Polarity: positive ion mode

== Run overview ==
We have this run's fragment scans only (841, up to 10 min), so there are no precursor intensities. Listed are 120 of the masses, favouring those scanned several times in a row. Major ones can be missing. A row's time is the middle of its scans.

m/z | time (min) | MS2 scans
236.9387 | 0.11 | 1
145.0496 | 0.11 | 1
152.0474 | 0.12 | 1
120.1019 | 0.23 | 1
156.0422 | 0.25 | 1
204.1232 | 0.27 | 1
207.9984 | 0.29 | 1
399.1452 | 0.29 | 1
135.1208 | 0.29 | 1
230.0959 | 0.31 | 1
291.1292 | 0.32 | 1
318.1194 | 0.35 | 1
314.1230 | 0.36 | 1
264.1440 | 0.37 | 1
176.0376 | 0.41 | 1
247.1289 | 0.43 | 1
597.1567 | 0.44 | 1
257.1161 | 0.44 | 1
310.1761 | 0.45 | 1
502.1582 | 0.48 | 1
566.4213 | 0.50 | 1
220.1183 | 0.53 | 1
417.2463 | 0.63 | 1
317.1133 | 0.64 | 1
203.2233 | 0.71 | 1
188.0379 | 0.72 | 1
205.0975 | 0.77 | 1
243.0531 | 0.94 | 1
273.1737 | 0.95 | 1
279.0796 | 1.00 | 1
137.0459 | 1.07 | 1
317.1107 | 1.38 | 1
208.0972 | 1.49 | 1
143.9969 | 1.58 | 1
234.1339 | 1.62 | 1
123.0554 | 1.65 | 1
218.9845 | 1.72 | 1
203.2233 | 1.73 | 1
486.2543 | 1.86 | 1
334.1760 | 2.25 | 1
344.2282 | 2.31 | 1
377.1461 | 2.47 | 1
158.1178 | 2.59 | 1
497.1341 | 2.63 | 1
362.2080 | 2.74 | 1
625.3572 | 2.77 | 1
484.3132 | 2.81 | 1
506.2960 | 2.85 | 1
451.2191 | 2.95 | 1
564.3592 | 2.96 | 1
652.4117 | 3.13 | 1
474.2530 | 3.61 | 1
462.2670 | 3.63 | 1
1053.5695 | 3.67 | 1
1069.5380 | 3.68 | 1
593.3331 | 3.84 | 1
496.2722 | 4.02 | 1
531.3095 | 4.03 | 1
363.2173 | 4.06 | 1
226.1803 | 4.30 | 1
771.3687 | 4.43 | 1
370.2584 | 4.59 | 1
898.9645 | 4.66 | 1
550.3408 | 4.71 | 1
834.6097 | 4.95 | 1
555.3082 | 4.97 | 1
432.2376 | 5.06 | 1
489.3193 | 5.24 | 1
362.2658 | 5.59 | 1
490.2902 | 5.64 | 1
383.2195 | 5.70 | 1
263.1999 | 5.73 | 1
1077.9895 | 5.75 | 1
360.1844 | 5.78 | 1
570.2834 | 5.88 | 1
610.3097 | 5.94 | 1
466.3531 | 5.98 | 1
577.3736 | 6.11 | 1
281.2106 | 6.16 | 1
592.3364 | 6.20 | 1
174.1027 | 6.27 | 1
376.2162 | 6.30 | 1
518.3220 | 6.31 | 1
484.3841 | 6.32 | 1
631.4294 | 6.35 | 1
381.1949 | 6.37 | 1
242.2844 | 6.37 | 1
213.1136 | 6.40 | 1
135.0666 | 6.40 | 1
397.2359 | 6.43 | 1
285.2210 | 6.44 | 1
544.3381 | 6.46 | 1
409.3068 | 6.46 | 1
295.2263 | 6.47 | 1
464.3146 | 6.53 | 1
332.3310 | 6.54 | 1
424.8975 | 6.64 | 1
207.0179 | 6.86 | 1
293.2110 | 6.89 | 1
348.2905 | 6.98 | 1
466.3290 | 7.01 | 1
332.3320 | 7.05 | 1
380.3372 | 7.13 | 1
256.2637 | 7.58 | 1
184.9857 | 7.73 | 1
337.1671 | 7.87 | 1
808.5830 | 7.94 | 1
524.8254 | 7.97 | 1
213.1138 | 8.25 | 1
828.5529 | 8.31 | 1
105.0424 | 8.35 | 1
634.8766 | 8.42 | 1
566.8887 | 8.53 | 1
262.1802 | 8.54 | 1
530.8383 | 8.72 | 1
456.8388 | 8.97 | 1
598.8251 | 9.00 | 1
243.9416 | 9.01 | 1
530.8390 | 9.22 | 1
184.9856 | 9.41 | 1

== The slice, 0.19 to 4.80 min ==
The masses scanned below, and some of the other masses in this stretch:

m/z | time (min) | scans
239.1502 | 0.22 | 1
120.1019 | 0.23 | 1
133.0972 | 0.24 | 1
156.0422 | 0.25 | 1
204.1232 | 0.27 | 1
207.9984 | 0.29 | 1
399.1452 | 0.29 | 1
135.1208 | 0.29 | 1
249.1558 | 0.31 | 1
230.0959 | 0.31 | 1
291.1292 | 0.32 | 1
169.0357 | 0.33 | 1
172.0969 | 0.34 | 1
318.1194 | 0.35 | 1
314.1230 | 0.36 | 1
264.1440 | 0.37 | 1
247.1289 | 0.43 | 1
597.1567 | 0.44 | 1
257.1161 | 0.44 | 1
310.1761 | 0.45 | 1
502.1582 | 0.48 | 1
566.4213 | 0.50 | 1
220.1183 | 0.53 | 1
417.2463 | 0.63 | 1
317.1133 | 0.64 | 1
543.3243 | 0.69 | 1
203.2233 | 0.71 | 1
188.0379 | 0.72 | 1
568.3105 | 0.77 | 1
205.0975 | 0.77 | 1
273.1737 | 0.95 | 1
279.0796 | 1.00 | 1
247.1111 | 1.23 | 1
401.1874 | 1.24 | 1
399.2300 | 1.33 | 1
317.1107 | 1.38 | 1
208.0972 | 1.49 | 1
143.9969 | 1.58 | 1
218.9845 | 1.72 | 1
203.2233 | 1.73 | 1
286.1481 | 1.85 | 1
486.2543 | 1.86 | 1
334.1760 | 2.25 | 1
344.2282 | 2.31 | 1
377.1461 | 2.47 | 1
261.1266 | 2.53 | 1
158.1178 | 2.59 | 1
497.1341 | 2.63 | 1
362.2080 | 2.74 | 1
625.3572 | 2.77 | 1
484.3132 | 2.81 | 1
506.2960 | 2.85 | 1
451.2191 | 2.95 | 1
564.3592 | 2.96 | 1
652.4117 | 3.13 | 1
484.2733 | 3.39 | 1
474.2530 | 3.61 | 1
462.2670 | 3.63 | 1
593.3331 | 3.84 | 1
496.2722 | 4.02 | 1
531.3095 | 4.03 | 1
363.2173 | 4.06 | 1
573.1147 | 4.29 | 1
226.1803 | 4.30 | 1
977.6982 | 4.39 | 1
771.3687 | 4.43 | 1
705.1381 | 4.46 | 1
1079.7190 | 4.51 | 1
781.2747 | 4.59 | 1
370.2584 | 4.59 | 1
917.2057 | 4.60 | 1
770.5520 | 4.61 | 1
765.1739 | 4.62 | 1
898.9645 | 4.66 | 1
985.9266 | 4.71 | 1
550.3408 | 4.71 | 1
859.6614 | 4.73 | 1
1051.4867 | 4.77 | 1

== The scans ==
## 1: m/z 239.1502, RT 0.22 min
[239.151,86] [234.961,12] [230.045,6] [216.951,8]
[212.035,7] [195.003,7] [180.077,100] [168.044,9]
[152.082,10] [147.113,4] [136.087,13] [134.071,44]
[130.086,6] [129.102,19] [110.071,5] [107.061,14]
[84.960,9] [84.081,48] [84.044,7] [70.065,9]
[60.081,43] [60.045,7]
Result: Ion formula C11H19N4O2+; adduct and structure open. Estimated probability 0.98.
Peak assignments: m/z 239.151 C11H19N4O2+ (precursor); m/z 180.077 C8H10N3O2+ (loss of C3H9N); m/z 152.082 C7H10N3O+ (loss of C4H9NO); m/z 136.087 C7H10N3+ (loss of C4H9NO2); m/z 134.071 C7H8N3+ (loss of C4H11NO2); m/z 130.086 C6H12NO2+ (loss of C5H7N3); m/z 129.102 C6H13N2O+ (loss of C5H6N2O); m/z 110.071 C5H8N3+ (loss of C6H11NO2); m/z 107.061 C6H7N2+ (loss of C5H12N2O2); m/z 84.081 C5H10N+ (loss of C6H9N3O2); m/z 84.044 C4H6NO+ (loss of C7H13N3O); m/z 70.065 C4H8N+ (loss of C7H11N3O2); m/z 60.081 C3H10N+ (loss of C8H9N3O2); m/z 60.045 C2H6NO+ (loss of C9H13N3O)

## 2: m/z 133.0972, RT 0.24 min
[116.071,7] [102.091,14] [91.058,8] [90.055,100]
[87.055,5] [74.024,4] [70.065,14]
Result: C5H13N2O2+; most likely C5H12N2O2 as [M+H]+. No structure assigned. Estimated probability 0.83.
Structure candidates for C5H12N2O2 [M+H]+, most likely first: 2-(1-aminoethylamino)propanoic acid, CC(N)NC(C)C(=O)O: 46%; other: 54%
Peak assignments: m/z 116.071 C5H10NO2+ (loss of NH3); m/z 90.055 C3H8NO2+ (loss of C2H5N); m/z 87.055 C3H7N2O+ (loss of C2H6O); m/z 70.065 C4H8N+ (loss of CH5NO2)

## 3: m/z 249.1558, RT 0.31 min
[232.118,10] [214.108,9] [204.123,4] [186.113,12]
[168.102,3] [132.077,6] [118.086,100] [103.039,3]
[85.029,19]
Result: Ion formula C9H21N4O4+; adduct and structure open. Another ion of the same compound would help confirm this. Estimated probability 0.94.
Peak assignments: m/z 132.077 C4H10N3O2+ (loss of C5H11NO2); m/z 118.086 C5H12NO2+ (loss of C4H9N3O2); m/z 85.029 C4H5O2+ (loss of C5H16N4O2)

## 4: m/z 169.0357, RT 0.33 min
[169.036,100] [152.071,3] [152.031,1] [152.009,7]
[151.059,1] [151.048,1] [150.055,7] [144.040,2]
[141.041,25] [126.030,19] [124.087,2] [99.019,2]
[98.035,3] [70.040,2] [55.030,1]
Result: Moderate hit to Uric acid, O=c1[nH]c(=O)c2[nH]c(=O)[nH]c2[nH]1; C5H4N4O3 as [M+H]+. The formula is firmer than the structure. Class: Organoheterocyclic compounds > Imidazopyrimidines.
Peak assignments: m/z 169.036 C5H5N4O3+ (precursor); m/z 141.041 C4H5N4O2+ (loss of CO); m/z 126.030 C4H4N3O2+ (loss of HNCO); m/z 99.019 C3H3N2O2+ (loss of C2H2N2O); m/z 98.035 C3H4N3O+ (loss of C2HNO2)

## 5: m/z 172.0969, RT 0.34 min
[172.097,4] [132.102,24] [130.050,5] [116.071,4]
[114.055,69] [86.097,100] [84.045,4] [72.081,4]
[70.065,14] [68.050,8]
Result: C8H14NO3+; most likely C8H13NO3 as [M+H]+. No structure assigned. Estimated probability 0.76.
Peak assignments: m/z 172.097 C8H14NO3+ (precursor); m/z 130.050 C5H8NO3+ (loss of C3H6); m/z 116.071 C5H10NO2+ (loss of C3H4O); m/z 114.055 C5H8NO2+ (loss of C3H6O); m/z 86.097 C5H12N+ (loss of C3H2O3); m/z 70.065 C4H8N+ (loss of C4H6O3); m/z 68.050 C4H6N+ (loss of C4H8O3)

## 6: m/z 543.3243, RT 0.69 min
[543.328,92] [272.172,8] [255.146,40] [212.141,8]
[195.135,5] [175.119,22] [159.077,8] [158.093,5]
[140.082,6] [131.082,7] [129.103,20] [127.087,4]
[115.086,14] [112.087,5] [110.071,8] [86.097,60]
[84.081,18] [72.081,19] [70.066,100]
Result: Ion formula C23H43N8O7+; adduct and structure open. Estimated probability 0.97. Class: Polypeptides.
Peak assignments: m/z 543.328 C23H43N8O7+ (precursor); m/z 272.172 C11H22N5O3+; m/z 255.146 C11H19N4O3+; m/z 175.119 C6H15N4O2+; m/z 159.077 C6H11N2O3+; m/z 158.093 C6H12N3O2+; m/z 140.082 C6H10N3O+; m/z 131.082 C5H11N2O2+; m/z 129.103 C6H13N2O+; m/z 127.087 C6H11N2O+; m/z 115.086 C5H11N2O+; m/z 112.087 C5H10N3+; m/z 110.071 C5H8N3+; m/z 86.097 C5H12N+; m/z 84.081 C5H10N+; m/z 72.081 C4H10N+; m/z 70.066 C4H8N+

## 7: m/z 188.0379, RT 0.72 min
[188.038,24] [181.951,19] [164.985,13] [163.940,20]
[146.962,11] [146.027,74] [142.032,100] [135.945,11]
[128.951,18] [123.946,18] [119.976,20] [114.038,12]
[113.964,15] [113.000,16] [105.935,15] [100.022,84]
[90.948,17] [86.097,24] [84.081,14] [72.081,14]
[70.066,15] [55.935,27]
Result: Ion formula C7H10NO3S+; adduct and structure open. Another ion of the same compound would help confirm this. Estimated probability 0.98.
Peak assignments: m/z 188.038 C7H10NO3S+ (precursor); m/z 146.027 C5H8NO2S+ (loss of C2H2O); m/z 142.032 C6H8NOS+ (loss of CH2O2); m/z 119.976 C2H2NO3S+ (loss of C5H8); m/z 114.038 C5H8NS+ (loss of C2H2O3); m/z 113.964 C3NO2S+ (loss of C4H10O); m/z 100.022 C4H6NS+ (loss of C3H4O3); m/z 84.081 C5H10N+ (loss of C2O3S); m/z 72.081 C4H10N+ (loss of C3O3S); m/z 70.066 C4H8N+ (loss of C3H2O3S)

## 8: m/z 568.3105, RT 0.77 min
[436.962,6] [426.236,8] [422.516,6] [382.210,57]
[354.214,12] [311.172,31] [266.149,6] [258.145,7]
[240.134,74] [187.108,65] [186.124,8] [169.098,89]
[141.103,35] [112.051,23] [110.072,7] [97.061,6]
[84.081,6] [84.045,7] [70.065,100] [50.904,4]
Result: C25H42N7O8+; most likely C25H41N7O8 as [M+H]+. No structure assigned. Estimated probability 0.93.
Structure candidates for C25H41N7O8 [M+H]+, most likely first: CC(N)C(=O)NC(C)C(=O)N1CCCC1C(=O)NC(C)C(=O)NC(C)C(=O)N1CCCC1C(=O)NC(C)C(=O)O (in silico): 22%; other: 78%
Peak assignments: m/z 426.236 C19H32N5O6+ (loss of C6H10N2O2); m/z 258.145 C11H20N3O4+; m/z 240.134 C11H18N3O3+; m/z 187.108 C8H15N2O3+; m/z 186.124 C8H16N3O2+; m/z 169.098 C8H13N2O2+; m/z 141.103 C7H13N2O+; m/z 112.051 C4H6N3O+; m/z 110.072 C5H8N3+; m/z 84.081 C5H10N+; m/z 84.045 C4H6NO+; m/z 70.065 C4H8N+

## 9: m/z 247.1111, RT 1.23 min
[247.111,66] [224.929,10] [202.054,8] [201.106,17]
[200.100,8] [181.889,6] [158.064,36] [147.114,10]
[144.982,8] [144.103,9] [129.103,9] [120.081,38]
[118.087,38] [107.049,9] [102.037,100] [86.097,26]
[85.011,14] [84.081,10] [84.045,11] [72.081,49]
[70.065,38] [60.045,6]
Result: C10H19N2O3S+; most likely C10H18N2O3S as [M+H]+. No structure assigned. Estimated probability 0.93. Class: Carboxylic acids and derivatives.
Peak assignments: m/z 247.111 C10H19N2O3S+ (precursor); m/z 202.054 C8H12NO3S+ (loss of C2H7N); m/z 201.106 C9H17N2OS+ (loss of CH2O2); m/z 158.064 C7H12NOS+ (loss of C3H7NO2); m/z 147.114 C6H15N2O2+ (loss of C4H4OS); m/z 144.103 C7H14NO2+ (loss of C3H5NOS); m/z 129.103 C6H13N2O+ (loss of C4H6O2S); m/z 120.081 C8H10N+; m/z 118.087 C5H12NO2+ (loss of C5H7NOS); m/z 107.049 C7H7O+; m/z 102.037 C4H8NS+ (loss of C6H11NO3); m/z 86.097 C5H12N+ (loss of C5H7NO3S); m/z 85.011 C4H5S+ (loss of C6H14N2O3); m/z 84.081 C5H10N+ (loss of C5H9NO3S); m/z 84.045 C4H6NO+ (loss of C6H13NO2S); m/z 72.081 C4H10N+ (loss of C6H9NO3S); m/z 70.065 C4H8N+ (loss of C6H11NO3S); m/z 60.045 C2H6NO+ (loss of C8H13NO2S)

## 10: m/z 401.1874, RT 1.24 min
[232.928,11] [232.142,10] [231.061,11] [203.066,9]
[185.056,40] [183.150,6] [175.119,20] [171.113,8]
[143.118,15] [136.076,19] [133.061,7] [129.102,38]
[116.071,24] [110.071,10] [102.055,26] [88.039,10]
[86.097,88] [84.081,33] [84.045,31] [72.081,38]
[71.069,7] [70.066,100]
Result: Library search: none. No confident formula. By mass alone: 143.118 C7H15N2O+, 136.076 C8H10NO+, 116.071 C5H10NO2+, 110.071 C5H8N3+, 102.055 C4H8NO2+, 88.039 C3H6NO2+, 86.097 C5H12N+, 84.081 C5H10N+, 84.045 C4H6NO+, 72.081 C4H10N+, 70.066 C4H8N+. Commonly read as 136.076 (tyrosine immonium), 86.097 (leucine or isoleucine immonium), 84.081 (lysine or pipecolate immonium), though other structures fit.

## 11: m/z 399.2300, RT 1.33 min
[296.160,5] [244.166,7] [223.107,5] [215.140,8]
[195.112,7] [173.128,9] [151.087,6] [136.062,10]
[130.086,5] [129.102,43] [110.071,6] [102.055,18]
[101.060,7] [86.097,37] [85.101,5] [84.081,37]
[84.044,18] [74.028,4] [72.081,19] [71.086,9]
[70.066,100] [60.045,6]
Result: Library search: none. No confident formula. By mass alone: 129.102 C6H13N2O+, 110.071 C5H8N3+, 102.055 C4H8NO2+, 101.060 C5H9O2+, 86.097 C5H12N+, 85.101 C6H13+, 84.081 C5H10N+, 84.044 C4H6NO+, 72.081 C4H10N+, 71.086 C5H11+, 70.066 C4H8N+, 60.045 C2H6NO+. Commonly read as 86.097 (leucine or isoleucine immonium), 84.081 (lysine or pipecolate immonium), 84.044 (glutamate or glutamine fragment), though other structures fit.

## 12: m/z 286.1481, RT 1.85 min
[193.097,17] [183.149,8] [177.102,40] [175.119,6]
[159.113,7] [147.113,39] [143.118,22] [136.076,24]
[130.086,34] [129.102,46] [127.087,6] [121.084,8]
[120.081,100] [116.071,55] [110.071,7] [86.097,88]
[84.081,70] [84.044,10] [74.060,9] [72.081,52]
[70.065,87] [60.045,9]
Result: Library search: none. Tentative formulas, best first: C14H24NO3S+, score 0.12. By mass alone: 159.113 C7H15N2O2+, 147.113 C6H15N2O2+, 130.086 C6H12NO2+, 127.087 C6H11N2O+, 120.081 C8H10N+, 116.071 C5H10NO2+, 86.097 C5H12N+, 84.081 C5H10N+, 84.044 C4H6NO+, 74.060 C3H8NO+, 72.081 C4H10N+, 70.065 C4H8N+, 60.045 C2H6NO+. Commonly read as 120.081 (phenylalanine immonium), 86.097 (leucine or isoleucine immonium), 84.081 (lysine or pipecolate immonium), though other structures fit.

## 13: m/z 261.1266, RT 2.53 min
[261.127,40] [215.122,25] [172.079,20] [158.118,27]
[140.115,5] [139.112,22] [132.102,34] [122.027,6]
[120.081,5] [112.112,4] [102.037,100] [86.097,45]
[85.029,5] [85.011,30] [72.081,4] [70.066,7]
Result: C11H21N2O3S+; most likely C11H20N2O3S as [M+H]+. No structure assigned. Estimated probability 0.97. Class: Carboxylic acids and derivatives.
Peak assignments: m/z 261.127 C11H21N2O3S+ (precursor); m/z 215.122 C10H19N2OS+ (loss of CH2O2); m/z 172.079 C8H14NOS+ (loss of C3H7NO2); m/z 158.118 C8H16NO2+ (loss of C3H5NOS); m/z 139.112 C9H15O+ (loss of C2H6N2O2S); m/z 132.102 C6H14NO2+ (loss of C5H7NOS); m/z 122.027 C3H8NO2S+ (loss of C8H13NO); m/z 120.081 C8H10N+; m/z 102.037 C4H8NS+ (loss of C7H13NO3); m/z 86.097 C5H12N+ (loss of C6H9NO3S); m/z 85.029 C4H5O2+ (loss of C7H16N2OS); m/z 85.011 C4H5S+ (loss of C7H16N2O3); m/z 72.081 C4H10N+ (loss of C7H11NO3S); m/z 70.066 C4H8N+ (loss of C7H13NO3S)

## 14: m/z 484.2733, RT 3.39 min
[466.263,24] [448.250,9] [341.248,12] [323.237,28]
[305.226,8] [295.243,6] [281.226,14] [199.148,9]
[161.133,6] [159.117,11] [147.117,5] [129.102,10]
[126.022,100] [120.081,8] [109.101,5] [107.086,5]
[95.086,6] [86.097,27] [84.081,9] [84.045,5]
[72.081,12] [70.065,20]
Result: Tentative composition C25H42NO6S+. Estimated probability 0.57.
Structure candidates, most likely first: CC(CC(=O)NCCS(=O)(=O)O)C1CCC2C3C(O)CC4CC(=O)CCC4(C)C3CCC12C as [M+H]+ (in silico): 7%; CC(CC(=O)NCCS(=O)(=O)O)C1CCC2C3C(O)C(O)C4CC(O)CCC4(C)C3CCC12C as [M+H-H2O]+ (in silico): 4%; other: 89%
Peak assignments: m/z 466.263 C25H40NO5S+ (loss of H2O); m/z 341.248 C23H33O2+; m/z 323.237 C23H31O+; m/z 305.226 C23H29+; m/z 295.243 C22H31+; m/z 281.226 C21H29+; m/z 199.148 C15H19+; m/z 161.133 C12H17+; m/z 159.117 C12H15+; m/z 147.117 C11H15+; m/z 126.022 C2H8NO3S+; m/z 120.081 C8H10N+; m/z 109.101 C8H13+; m/z 107.086 C8H11+; m/z 95.086 C7H11+; m/z 86.097 C5H12N+; m/z 84.081 C5H10N+; m/z 84.045 C4H6NO+; m/z 72.081 C4H10N+; m/z 70.065 C4H8N+

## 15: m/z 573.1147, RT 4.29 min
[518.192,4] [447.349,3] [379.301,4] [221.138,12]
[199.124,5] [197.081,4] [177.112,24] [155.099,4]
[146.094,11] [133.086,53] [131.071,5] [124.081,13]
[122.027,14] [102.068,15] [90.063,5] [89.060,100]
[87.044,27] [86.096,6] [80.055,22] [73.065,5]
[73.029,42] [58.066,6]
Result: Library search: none. No confident formula. By mass alone: 89.060 C4H9O2+, 87.044 C4H7O2+, 86.096 C5H12N+, 73.065 C4H9O+, 73.029 C3H5O2+, 58.066 C3H8N+. Commonly read as 89.060 (polyethylene glycol unit), though other structures fit.

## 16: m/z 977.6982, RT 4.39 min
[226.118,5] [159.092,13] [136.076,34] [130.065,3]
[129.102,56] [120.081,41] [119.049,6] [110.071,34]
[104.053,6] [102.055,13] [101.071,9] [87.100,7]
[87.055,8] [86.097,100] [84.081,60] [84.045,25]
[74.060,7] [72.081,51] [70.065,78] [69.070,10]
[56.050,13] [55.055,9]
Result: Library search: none. No confident formula. By mass alone: 159.092 C10H11N2+, 136.076 C8H10NO+, 120.081 C8H10N+, 110.071 C5H8N3+, 102.055 C4H8NO2+, 101.071 C4H9N2O+, 87.055 C3H7N2O+, 86.097 C5H12N+, 84.081 C5H10N+, 84.045 C4H6NO+, 74.060 C3H8NO+, 72.081 C4H10N+, 70.065 C4H8N+, 69.070 C5H9+, 56.050 C3H6N+, 55.055 C4H7+. Commonly read as 136.076 (tyrosine immonium), 120.081 (phenylalanine immonium), 110.071 (histidine immonium), though other structures fit.

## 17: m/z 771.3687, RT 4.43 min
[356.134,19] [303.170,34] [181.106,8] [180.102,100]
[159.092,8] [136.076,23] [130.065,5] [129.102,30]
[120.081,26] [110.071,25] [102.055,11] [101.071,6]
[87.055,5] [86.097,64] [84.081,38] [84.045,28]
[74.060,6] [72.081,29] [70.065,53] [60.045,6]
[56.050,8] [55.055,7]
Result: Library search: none. No confident formula. By mass alone: 159.092 C10H11N2+, 130.065 C9H8N+, 120.081 C8H10N+, 110.071 C5H8N3+, 102.055 C4H8NO2+, 101.071 C4H9N2O+, 87.055 C3H7N2O+, 86.097 C5H12N+, 84.081 C5H10N+, 84.045 C4H6NO+, 74.060 C3H8NO+, 72.081 C4H10N+, 70.065 C4H8N+, 60.045 C2H6NO+, 56.050 C3H6N+, 55.055 C4H7+. Commonly read as 120.081 (phenylalanine immonium), 110.071 (histidine immonium), 86.097 (leucine or isoleucine immonium), though other structures fit.

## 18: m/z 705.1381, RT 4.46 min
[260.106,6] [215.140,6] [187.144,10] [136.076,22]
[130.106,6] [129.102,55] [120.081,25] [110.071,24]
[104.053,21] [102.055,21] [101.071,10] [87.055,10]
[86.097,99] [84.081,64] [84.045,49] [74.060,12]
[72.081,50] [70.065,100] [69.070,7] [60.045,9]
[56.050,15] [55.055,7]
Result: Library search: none. No confident formula. By mass alone: 120.081 C8H10N+, 102.055 C4H8NO2+, 101.071 C4H9N2O+, 87.055 C3H7N2O+, 86.097 C5H12N+, 84.081 C5H10N+, 84.045 C4H6NO+, 74.060 C3H8NO+, 72.081 C4H10N+, 70.065 C4H8N+, 69.070 C5H9+, 60.045 C2H6NO+, 56.050 C3H6N+, 55.055 C4H7+. Commonly read as 120.081 (phenylalanine immonium), 86.097 (leucine or isoleucine immonium), 84.081 (lysine or pipecolate immonium), though other structures fit.

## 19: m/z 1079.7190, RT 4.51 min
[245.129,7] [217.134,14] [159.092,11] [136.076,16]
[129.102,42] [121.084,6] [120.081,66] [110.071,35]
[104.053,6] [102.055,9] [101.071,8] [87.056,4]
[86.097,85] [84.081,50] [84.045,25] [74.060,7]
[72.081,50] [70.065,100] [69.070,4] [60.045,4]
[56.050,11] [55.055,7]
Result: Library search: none. No confident formula. By mass alone: 159.092 C10H11N2+, 120.081 C8H10N+, 110.071 C5H8N3+, 102.055 C4H8NO2+, 101.071 C4H9N2O+, 86.097 C5H12N+, 84.081 C5H10N+, 84.045 C4H6NO+, 74.060 C3H8NO+, 72.081 C4H10N+, 70.065 C4H8N+, 56.050 C3H6N+, 55.055 C4H7+. Commonly read as 120.081 (phenylalanine immonium), 110.071 (histidine immonium), 86.097 (leucine or isoleucine immonium), though other structures fit.

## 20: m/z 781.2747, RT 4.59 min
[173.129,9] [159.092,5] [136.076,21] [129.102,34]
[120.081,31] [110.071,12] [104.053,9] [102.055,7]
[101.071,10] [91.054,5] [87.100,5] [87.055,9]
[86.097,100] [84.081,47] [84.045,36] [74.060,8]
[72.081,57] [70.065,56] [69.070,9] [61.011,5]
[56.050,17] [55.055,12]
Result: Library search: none. No confident formula. By mass alone: 159.092 C10H11N2+, 120.081 C8H10N+, 110.071 C5H8N3+, 102.055 C4H8NO2+, 101.071 C4H9N2O+, 87.055 C3H7N2O+, 86.097 C5H12N+, 84.081 C5H10N+, 84.045 C4H6NO+, 74.060 C3H8NO+, 72.081 C4H10N+, 70.065 C4H8N+, 69.070 C5H9+, 56.050 C3H6N+, 55.055 C4H7+. Commonly read as 120.081 (phenylalanine immonium), 86.097 (leucine or isoleucine immonium), 84.081 (lysine or pipecolate immonium), though other structures fit.

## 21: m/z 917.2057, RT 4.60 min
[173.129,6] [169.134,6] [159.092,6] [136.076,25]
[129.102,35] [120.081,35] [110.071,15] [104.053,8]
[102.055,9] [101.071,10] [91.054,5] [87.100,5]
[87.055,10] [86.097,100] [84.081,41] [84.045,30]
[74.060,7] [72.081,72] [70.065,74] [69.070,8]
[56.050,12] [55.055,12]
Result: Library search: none. No confident formula. By mass alone: 159.092 C10H11N2+, 120.081 C8H10N+, 110.071 C5H8N3+, 102.055 C4H8NO2+, 101.071 C4H9N2O+, 87.055 C3H7N2O+, 86.097 C5H12N+, 84.081 C5H10N+, 84.045 C4H6NO+, 74.060 C3H8NO+, 72.081 C4H10N+, 70.065 C4H8N+, 69.070 C5H9+, 56.050 C3H6N+, 55.055 C4H7+. Commonly read as 120.081 (phenylalanine immonium), 86.097 (leucine or isoleucine immonium), 84.081 (lysine or pipecolate immonium), though other structures fit.

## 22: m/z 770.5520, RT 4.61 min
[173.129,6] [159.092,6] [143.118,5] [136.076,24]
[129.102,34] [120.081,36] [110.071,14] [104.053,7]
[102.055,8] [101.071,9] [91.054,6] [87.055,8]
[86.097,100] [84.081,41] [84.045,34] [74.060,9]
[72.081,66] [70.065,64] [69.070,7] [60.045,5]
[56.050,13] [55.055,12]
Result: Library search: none. No confident formula. By mass alone: 159.092 C10H11N2+, 136.076 C8H10NO+, 120.081 C8H10N+, 110.071 C5H8N3+, 102.055 C4H8NO2+, 101.071 C4H9N2O+, 91.054 C7H7+, 87.055 C3H7N2O+, 86.097 C5H12N+, 84.081 C5H10N+, 84.045 C4H6NO+, 74.060 C3H8NO+, 72.081 C4H10N+, 70.065 C4H8N+, 69.070 C5H9+, 60.045 C2H6NO+, 56.050 C3H6N+, 55.055 C4H7+. Commonly read as 136.076 (tyrosine immonium), 120.081 (phenylalanine immonium), 86.097 (leucine or isoleucine immonium), though other structures fit.

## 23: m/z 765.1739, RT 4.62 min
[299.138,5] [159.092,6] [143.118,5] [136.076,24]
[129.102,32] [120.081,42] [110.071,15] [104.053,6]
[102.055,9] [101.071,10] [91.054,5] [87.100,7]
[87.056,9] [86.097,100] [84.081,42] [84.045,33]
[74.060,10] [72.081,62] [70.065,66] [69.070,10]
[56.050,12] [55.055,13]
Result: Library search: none. No confident formula. By mass alone: 159.092 C10H11N2+, 143.118 C7H15N2O+, 120.081 C8H10N+, 110.071 C5H8N3+, 102.055 C4H8NO2+, 101.071 C4H9N2O+, 91.054 C7H7+, 87.056 C3H7N2O+, 86.097 C5H12N+, 84.081 C5H10N+, 84.045 C4H6NO+, 74.060 C3H8NO+, 72.081 C4H10N+, 70.065 C4H8N+, 69.070 C5H9+, 56.050 C3H6N+, 55.055 C4H7+. Commonly read as 120.081 (phenylalanine immonium), 86.097 (leucine or isoleucine immonium), 84.081 (lysine or pipecolate immonium), though other structures fit.

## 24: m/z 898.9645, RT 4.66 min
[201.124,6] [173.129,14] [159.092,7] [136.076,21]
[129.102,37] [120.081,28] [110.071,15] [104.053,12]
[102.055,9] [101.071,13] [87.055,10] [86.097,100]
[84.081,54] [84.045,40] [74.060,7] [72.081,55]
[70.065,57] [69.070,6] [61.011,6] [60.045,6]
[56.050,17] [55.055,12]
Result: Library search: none. No confident formula. By mass alone: 159.092 C10H11N2+, 120.081 C8H10N+, 110.071 C5H8N3+, 102.055 C4H8NO2+, 101.071 C4H9N2O+, 87.055 C3H7N2O+, 86.097 C5H12N+, 84.081 C5H10N+, 84.045 C4H6NO+, 74.060 C3H8NO+, 72.081 C4H10N+, 70.065 C4H8N+, 69.070 C5H9+, 60.045 C2H6NO+, 56.050 C3H6N+, 55.055 C4H7+. Commonly read as 120.081 (phenylalanine immonium), 86.097 (leucine or isoleucine immonium), 84.081 (lysine or pipecolate immonium), though other structures fit.

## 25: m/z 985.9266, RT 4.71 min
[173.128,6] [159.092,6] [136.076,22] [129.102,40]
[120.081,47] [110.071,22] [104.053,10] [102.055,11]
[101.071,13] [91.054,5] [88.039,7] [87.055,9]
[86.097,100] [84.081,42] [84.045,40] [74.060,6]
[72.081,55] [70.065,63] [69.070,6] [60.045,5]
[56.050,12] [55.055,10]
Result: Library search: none. No confident formula. By mass alone: 159.092 C10H11N2+, 120.081 C8H10N+, 110.071 C5H8N3+, 102.055 C4H8NO2+, 101.071 C4H9N2O+, 91.054 C7H7+, 88.039 C3H6NO2+, 87.055 C3H7N2O+, 86.097 C5H12N+, 84.081 C5H10N+, 84.045 C4H6NO+, 74.060 C3H8NO+, 72.081 C4H10N+, 70.065 C4H8N+, 69.070 C5H9+, 60.045 C2H6NO+, 56.050 C3H6N+, 55.055 C4H7+. Commonly read as 120.081 (phenylalanine immonium), 110.071 (histidine immonium), 86.097 (leucine or isoleucine immonium), though other structures fit.

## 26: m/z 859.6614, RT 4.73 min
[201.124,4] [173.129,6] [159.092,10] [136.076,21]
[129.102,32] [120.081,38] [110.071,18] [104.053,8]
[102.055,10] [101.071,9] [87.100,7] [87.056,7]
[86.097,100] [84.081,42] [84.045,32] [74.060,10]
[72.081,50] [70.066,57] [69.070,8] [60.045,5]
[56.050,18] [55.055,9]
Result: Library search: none. No confident formula. By mass alone: 159.092 C10H11N2+, 136.076 C8H10NO+, 120.081 C8H10N+, 102.055 C4H8NO2+, 101.071 C4H9N2O+, 87.056 C3H7N2O+, 86.097 C5H12N+, 84.081 C5H10N+, 84.045 C4H6NO+, 74.060 C3H8NO+, 72.081 C4H10N+, 70.066 C4H8N+, 69.070 C5H9+, 60.045 C2H6NO+, 56.050 C3H6N+, 55.055 C4H7+. Commonly read as 136.076 (tyrosine immonium), 120.081 (phenylalanine immonium), 86.097 (leucine or isoleucine immonium), though other structures fit.

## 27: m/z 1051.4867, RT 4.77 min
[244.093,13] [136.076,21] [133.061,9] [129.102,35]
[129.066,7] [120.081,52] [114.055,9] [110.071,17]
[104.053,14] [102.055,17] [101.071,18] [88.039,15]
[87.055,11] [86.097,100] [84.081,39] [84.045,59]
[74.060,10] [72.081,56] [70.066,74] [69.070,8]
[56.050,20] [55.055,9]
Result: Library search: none. No confident formula. By mass alone: 129.066 C5H9N2O2+, 120.081 C8H10N+, 114.055 C5H8NO2+, 110.071 C5H8N3+, 102.055 C4H8NO2+, 101.071 C4H9N2O+, 88.039 C3H6NO2+, 87.055 C3H7N2O+, 86.097 C5H12N+, 84.081 C5H10N+, 84.045 C4H6NO+, 74.060 C3H8NO+, 72.081 C4H10N+, 70.066 C4H8N+, 69.070 C5H9+, 56.050 C3H6N+, 55.055 C4H7+. Commonly read as 120.081 (phenylalanine immonium), 110.071 (histidine immonium), 86.097 (leucine or isoleucine immonium), though other structures fit.

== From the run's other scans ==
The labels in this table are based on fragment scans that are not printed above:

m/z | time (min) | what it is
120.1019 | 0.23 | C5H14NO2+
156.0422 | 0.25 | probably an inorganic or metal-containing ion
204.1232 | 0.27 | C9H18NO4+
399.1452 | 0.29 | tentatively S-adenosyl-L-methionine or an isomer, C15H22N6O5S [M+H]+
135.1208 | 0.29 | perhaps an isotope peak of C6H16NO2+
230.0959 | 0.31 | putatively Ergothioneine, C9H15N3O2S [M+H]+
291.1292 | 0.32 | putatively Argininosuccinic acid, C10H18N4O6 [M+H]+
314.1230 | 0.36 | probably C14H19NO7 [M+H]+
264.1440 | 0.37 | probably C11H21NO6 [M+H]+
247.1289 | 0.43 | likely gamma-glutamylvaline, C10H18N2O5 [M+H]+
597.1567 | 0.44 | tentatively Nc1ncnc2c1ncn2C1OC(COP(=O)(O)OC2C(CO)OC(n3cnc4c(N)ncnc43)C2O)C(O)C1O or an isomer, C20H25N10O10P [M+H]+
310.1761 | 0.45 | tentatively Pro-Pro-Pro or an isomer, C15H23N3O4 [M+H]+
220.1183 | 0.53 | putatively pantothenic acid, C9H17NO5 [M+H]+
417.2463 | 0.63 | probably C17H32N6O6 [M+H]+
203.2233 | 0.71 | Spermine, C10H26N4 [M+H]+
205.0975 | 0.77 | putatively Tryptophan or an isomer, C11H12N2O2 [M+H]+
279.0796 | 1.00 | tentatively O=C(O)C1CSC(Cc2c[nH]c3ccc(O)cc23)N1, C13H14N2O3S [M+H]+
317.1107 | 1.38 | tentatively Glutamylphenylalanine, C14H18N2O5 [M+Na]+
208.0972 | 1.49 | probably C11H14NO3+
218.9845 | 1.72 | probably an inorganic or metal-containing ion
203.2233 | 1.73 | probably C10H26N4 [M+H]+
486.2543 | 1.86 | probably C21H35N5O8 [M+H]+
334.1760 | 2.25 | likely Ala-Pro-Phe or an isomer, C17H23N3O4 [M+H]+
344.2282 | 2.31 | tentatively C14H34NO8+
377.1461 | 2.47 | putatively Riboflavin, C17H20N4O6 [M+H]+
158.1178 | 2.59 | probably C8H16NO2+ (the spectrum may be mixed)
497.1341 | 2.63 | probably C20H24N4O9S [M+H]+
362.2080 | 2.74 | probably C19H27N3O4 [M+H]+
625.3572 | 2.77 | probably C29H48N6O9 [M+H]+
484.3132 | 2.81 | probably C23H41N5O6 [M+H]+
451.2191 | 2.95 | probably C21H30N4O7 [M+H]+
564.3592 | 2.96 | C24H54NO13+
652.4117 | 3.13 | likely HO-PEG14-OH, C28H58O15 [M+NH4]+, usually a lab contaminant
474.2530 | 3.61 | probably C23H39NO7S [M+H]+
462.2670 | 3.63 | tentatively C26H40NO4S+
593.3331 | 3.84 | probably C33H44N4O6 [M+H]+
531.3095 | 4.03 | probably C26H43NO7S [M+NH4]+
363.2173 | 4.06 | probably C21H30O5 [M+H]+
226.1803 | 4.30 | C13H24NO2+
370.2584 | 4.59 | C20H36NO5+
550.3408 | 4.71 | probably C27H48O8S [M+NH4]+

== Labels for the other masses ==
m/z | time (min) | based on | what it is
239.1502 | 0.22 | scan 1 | C11H19N4O2+
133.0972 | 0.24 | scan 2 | probably C5H12N2O2 [M+H]+
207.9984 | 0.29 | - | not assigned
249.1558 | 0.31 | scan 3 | probably C9H21N4O4+
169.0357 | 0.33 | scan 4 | tentatively Uric acid or an isomer, C5H4N4O3 [M+H]+
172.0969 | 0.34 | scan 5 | probably C8H13NO3 [M+H]+
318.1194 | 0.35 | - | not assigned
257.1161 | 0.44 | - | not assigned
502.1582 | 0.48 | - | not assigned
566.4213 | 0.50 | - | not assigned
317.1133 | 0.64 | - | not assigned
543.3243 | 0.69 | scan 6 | C23H43N8O7+
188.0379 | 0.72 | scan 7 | probably C7H10NO3S+
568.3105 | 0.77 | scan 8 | probably C25H41N7O8 [M+H]+
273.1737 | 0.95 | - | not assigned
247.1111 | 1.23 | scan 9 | probably C10H18N2O3S [M+H]+
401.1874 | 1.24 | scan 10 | not assigned
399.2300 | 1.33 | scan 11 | not assigned
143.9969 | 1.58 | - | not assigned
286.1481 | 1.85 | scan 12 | not assigned
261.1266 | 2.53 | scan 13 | probably C11H20N2O3S [M+H]+
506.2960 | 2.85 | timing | probably [M+Na]+ of the molecule that gives 484.3132 (C23H41N5O6)
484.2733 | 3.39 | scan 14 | tentatively C25H42NO6S+
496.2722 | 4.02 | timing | probably [M+H-H2O]+ of the molecule that gives 531.3095 (C26H43NO7S)
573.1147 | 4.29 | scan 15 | not assigned
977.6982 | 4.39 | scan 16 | not assigned
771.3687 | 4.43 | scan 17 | not assigned
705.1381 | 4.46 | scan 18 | not assigned
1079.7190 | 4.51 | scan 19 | not assigned
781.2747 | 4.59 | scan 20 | not assigned
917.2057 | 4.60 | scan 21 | not assigned
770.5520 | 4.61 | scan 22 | not assigned
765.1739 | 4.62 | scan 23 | not assigned
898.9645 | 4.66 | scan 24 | not assigned
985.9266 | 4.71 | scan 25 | not assigned
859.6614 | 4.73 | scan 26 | not assigned
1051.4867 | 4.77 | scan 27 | not assigned

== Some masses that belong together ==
- At 2.81 min, 2 masses probably come from one molecule, C23H41N5O6: 484.3132 [M+H]+ and 506.2960 [M+Na]+.
- At 4.03 min, 2 masses probably come from one molecule, C26H43NO7S: 531.3095 [M+NH4]+ and 496.2722 [M+H-H2O]+.